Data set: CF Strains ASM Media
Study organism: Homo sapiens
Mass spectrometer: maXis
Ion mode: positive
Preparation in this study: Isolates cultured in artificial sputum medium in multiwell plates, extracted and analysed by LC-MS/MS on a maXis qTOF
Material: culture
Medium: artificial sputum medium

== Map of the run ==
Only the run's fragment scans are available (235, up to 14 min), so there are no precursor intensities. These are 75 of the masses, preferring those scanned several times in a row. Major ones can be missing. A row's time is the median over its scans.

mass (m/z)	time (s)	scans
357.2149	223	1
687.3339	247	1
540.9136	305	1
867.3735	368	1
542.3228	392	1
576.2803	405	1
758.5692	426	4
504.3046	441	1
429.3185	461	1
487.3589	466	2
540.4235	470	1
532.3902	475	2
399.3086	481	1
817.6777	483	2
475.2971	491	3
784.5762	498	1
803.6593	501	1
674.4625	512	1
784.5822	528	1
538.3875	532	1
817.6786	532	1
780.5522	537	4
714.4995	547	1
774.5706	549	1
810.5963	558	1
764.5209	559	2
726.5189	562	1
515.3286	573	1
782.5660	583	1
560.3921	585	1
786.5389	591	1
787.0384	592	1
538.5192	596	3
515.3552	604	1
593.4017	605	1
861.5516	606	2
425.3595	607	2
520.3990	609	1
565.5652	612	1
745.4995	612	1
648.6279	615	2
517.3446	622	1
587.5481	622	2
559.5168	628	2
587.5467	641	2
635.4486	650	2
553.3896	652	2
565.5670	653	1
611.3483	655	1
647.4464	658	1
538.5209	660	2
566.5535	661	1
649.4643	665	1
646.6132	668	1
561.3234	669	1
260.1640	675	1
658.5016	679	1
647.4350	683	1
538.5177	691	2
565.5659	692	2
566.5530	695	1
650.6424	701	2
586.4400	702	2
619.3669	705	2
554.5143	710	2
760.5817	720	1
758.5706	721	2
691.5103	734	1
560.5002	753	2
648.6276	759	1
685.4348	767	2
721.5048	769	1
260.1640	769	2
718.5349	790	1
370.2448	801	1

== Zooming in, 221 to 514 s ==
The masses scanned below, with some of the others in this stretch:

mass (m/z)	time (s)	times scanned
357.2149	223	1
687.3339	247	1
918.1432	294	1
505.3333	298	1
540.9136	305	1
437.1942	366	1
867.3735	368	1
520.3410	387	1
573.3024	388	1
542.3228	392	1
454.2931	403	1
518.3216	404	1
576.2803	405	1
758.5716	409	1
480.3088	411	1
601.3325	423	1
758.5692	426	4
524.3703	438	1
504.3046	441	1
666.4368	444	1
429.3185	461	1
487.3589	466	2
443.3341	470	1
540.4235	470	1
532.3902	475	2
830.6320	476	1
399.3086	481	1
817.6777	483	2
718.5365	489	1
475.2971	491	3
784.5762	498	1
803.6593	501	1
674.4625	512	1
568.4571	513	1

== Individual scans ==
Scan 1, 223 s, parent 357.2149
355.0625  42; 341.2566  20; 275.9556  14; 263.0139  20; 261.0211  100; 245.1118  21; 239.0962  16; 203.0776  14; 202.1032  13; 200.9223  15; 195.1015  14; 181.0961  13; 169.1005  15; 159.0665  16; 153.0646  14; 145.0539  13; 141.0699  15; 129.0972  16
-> Tentative composition C16H29N4O5+. This spectrum alone may not be enough to confirm it. Much of the strong signal is not assigned to this ion.

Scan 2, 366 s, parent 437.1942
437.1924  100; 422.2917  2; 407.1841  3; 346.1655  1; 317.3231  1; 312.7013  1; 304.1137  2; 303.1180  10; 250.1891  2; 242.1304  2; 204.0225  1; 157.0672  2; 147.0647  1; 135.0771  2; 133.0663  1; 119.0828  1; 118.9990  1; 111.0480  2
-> Tentative composition C24H30NaO6+.

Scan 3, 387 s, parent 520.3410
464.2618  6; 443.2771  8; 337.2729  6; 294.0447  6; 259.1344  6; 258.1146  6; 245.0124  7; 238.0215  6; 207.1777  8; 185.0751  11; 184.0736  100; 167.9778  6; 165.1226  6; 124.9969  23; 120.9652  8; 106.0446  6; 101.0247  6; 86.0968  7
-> Tentatively the lipid LPC 18:2 (C26H50NO7P, [M+H]+). Estimated probability 0.58.
Peak assignments: 86.0968 C5H12N+; 101.0247 C4H5O3+; 184.0736 C5H15NO4P+; 258.1146 C15H16NO3+; 259.1344 C16H19O3+; 337.2729 C21H37O3+

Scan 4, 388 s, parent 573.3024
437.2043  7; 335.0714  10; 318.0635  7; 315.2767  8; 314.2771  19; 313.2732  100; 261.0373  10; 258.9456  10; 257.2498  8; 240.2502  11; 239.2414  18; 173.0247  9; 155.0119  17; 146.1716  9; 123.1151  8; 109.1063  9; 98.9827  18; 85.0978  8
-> Probably LPI 16:0, C25H49O12P, as [M+H]+. Estimated probability 0.72.
Peak assignments: 313.2732 C19H37O3+; 335.0714 C9H20O11P+

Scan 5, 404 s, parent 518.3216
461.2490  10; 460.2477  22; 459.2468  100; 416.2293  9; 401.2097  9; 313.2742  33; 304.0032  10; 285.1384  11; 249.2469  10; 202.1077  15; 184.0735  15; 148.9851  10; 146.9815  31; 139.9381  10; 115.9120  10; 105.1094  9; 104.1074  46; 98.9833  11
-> C24H50NNaO7P+; most likely C24H50NO7P as [M+Na]+. No structure assigned. Estimated probability 1.00. Likely class: Glycerophospholipids.
Peak assignments: 104.1074 C5H14NO+; 146.9815 C2H5NaO4P+; 202.1077 C9H16NO4+; 313.2742 C19H37O3+; 459.2468 C21H41NaO7P+ (loss of C3H9N)

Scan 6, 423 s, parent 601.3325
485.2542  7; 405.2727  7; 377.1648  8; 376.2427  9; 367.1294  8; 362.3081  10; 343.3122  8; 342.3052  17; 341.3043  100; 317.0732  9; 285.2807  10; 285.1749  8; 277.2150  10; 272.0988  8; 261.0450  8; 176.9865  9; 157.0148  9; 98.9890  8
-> Tentatively the lipid LPI 18:0 (C27H53O12P, [M+H]+). Estimated probability 0.61.
Peak assignments: 277.2150 C18H29O2+; 285.2807 C18H37O2+; 341.3043 C21H41O3+; 485.2542 C21H42O10P+

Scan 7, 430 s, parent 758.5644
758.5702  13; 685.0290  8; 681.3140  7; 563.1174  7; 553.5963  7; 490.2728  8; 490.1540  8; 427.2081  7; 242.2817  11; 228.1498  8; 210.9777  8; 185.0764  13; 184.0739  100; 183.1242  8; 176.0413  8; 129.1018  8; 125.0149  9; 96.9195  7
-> Tentative composition C42H81NO8P+. Estimated probability 0.55.
Peak assignments: 184.0739 C5H15NO4P+; 553.5963 C37H77O2+; 758.5702 C42H81NO8P+ precursor

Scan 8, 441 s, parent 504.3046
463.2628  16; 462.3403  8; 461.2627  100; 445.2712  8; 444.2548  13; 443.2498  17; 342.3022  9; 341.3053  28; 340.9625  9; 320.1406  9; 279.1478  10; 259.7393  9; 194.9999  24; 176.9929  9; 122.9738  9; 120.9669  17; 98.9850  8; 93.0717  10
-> Probably LPE 18:0, C23H48NO7P, as [M+Na]+. Estimated probability 0.82.
Peak assignments: 176.9929 C3H7NaO5P+; 341.3053 C21H41O3+; 342.3022 C20H40NO3+; 443.2498 C21H41NaO6P+ (loss of C2H7NO); 461.2627 C21H43NaO7P+ (loss of C2H5N)

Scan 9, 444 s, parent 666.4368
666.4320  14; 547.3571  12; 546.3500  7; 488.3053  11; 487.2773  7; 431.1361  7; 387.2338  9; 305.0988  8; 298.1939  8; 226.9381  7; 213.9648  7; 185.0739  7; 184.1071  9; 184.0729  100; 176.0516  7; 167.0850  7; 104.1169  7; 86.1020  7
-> Tentative composition C33H65NO10P+. Estimated probability 0.58.
Peak assignments: 167.0850 C13H11+; 184.0729 C5H15NO4P+; 666.4320 C33H65NO10P+ precursor

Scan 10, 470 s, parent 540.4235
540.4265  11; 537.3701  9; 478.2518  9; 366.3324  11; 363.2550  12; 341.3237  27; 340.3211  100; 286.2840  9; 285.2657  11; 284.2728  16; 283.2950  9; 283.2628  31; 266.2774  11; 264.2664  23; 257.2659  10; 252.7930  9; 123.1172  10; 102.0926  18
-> Tentative composition C31H58NO6+. A better scan would help confirm this. Estimated probability 0.80.
Peak assignments: 102.0926 C5H12NO+; 123.1172 C9H15+; 264.2664 C18H34N+; 283.2628 C18H35O2+; 340.3211 C21H42NO2+; 540.4265 C31H58NO6+ precursor

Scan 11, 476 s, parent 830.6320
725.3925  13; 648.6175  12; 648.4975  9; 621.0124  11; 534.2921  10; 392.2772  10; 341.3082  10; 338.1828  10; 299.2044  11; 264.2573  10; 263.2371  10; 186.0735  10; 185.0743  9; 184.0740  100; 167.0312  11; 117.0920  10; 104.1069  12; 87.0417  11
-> Fragments with one fitting formula: 117.0920 C6H13O2+, 104.1069 C5H14NO+.

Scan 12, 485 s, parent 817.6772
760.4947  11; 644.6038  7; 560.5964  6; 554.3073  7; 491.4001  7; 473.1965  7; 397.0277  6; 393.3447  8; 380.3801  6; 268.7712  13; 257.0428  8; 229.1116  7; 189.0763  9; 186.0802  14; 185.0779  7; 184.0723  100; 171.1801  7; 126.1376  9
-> Tentatively the lipid PC O-38:2 (C46H90NO7P, [M+NH4]+). Estimated probability 0.58.
Peak assignments: 184.0723 C5H15NO4P+; 393.3447 C24H45N2O2+; 491.4001 C26H56N2O4P+

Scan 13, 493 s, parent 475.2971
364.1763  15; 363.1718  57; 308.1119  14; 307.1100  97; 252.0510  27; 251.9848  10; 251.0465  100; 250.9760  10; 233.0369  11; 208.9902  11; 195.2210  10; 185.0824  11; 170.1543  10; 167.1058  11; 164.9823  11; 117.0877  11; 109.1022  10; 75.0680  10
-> Tentative composition C28H44O4P+. Estimated probability 0.84. Likely class: Organic phosphoric acids and derivatives.
Structure candidates for C28H43O4P [M+H]+, most likely first: CC(C)(C)CC(C)(C)c1ccc(OP(=O)(O)Oc2ccc(C(C)(C)CC(C)(C)C)cc2)cc1 (18%); bis(4-tert-butylphenyl) 2-ethylhexyl phosphate, CCCCC(CC)COP(=O)(Oc1ccc(C(C)(C)C)cc1)Oc1ccc(C(C)(C)C)cc1 (15%); bis(2,4-ditert-butylphenyl) hydrogen phosphate, CC(C)(C)c1ccc(OP(=O)(O)Oc2ccc(C(C)(C)C)cc2C(C)(C)C)c(C(C)(C)C)c1 (8%); not listed (59%)
Peak assignments: 109.1022 C8H13+; 251.0465 C12H12O4P+; 307.1100 C16H20O4P+; 363.1718 C20H28O4P+

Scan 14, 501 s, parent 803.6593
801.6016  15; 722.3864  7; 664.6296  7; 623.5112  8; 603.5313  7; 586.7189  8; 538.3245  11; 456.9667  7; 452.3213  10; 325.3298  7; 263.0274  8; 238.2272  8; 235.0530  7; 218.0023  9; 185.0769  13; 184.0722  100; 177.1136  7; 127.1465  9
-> The ion is C45H92N2O7P+. A better scan would help confirm this. Estimated probability 0.91.
Peak assignments: 184.0722 C5H15NO4P+; 623.5112 C33H72N2O6P+

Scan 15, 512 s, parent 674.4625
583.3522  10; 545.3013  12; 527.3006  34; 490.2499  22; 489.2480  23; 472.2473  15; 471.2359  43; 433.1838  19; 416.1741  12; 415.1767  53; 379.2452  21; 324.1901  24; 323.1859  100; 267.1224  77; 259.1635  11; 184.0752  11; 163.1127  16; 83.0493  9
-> [M+NH4]+ of C39H60O8, probably CC(C)(C)c1cc(CCC(=O)OCC(CO)(CO)COC(=O)CCc2cc(C(C)(C)C)c(O)c(C(C)(C)C)c2)cc(C(C)(C)C)c1O. Estimated probability 0.75.
Structure candidates for C39H60O8 [M+NH4]+, most likely first: CC(C)(C)c1cc(CCC(=O)OCC(CO)(CO)COC(=O)CCc2cc(C(C)(C)C)c(O)c(C(C)(C)C)c2)cc(C(C)(C)C)c1O (75%); not listed (25%)
Peak assignments: 83.0493 C5H7O+; 163.1127 C11H15O+; 184.0752 C12H10NO+; 267.1224 C14H19O5+; 323.1859 C18H27O5+; 379.2452 C22H35O5+; 433.1838 C23H29O8+; 489.2480 C27H37O8+

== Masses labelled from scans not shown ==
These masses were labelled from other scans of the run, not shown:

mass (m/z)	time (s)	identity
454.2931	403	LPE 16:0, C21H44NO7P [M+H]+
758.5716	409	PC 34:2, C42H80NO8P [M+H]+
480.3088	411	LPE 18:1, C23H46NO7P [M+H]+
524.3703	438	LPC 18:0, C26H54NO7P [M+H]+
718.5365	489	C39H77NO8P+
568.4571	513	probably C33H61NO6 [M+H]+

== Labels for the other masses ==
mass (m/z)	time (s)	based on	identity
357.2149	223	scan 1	tentatively C16H29N4O5+ (the spectrum may be mixed)
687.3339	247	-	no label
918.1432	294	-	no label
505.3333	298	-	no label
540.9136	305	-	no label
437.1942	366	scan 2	tentatively C24H30NaO6+
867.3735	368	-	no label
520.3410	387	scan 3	tentatively LPC 18:2, C26H50NO7P [M+H]+
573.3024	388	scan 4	likely LPI 16:0, C25H49O12P [M+H]+
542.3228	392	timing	probably [M+Na]+ of the molecule that gives 520.3410 (tentatively LPC 18:2)
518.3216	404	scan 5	probably C24H50NO7P [M+Na]+
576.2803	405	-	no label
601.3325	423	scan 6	tentatively LPI 18:0, C27H53O12P [M+H]+
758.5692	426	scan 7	tentatively C42H81NO8P+
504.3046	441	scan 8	likely LPE 18:0, C23H48NO7P [M+Na]+
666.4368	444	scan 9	tentatively C33H65NO10P+
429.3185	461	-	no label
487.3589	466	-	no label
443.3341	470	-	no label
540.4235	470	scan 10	tentatively C31H58NO6+
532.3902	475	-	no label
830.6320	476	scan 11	no label
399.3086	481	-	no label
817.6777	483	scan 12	tentatively PC O-38:2, C46H90NO7P [M+NH4]+
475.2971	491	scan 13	tentatively C28H44O4P+
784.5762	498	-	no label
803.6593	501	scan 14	probably C45H92N2O7P+
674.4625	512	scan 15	likely CC(C)(C)c1cc(CCC(=O)OCC(CO)(CO)COC(=O)CCc2cc(C(C)(C)C)c(O)c(C(C)(C)C)c2)cc(C(C)(C)C)c1O, C39H60O8 [M+NH4]+, usually a lab contaminant

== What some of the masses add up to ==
- At 387 s, 2 masses probably come from one molecule, tentatively LPC 18:2 (C26H50NO7P): 520.3410 [M+H]+ and 542.3228 [M+Na]+.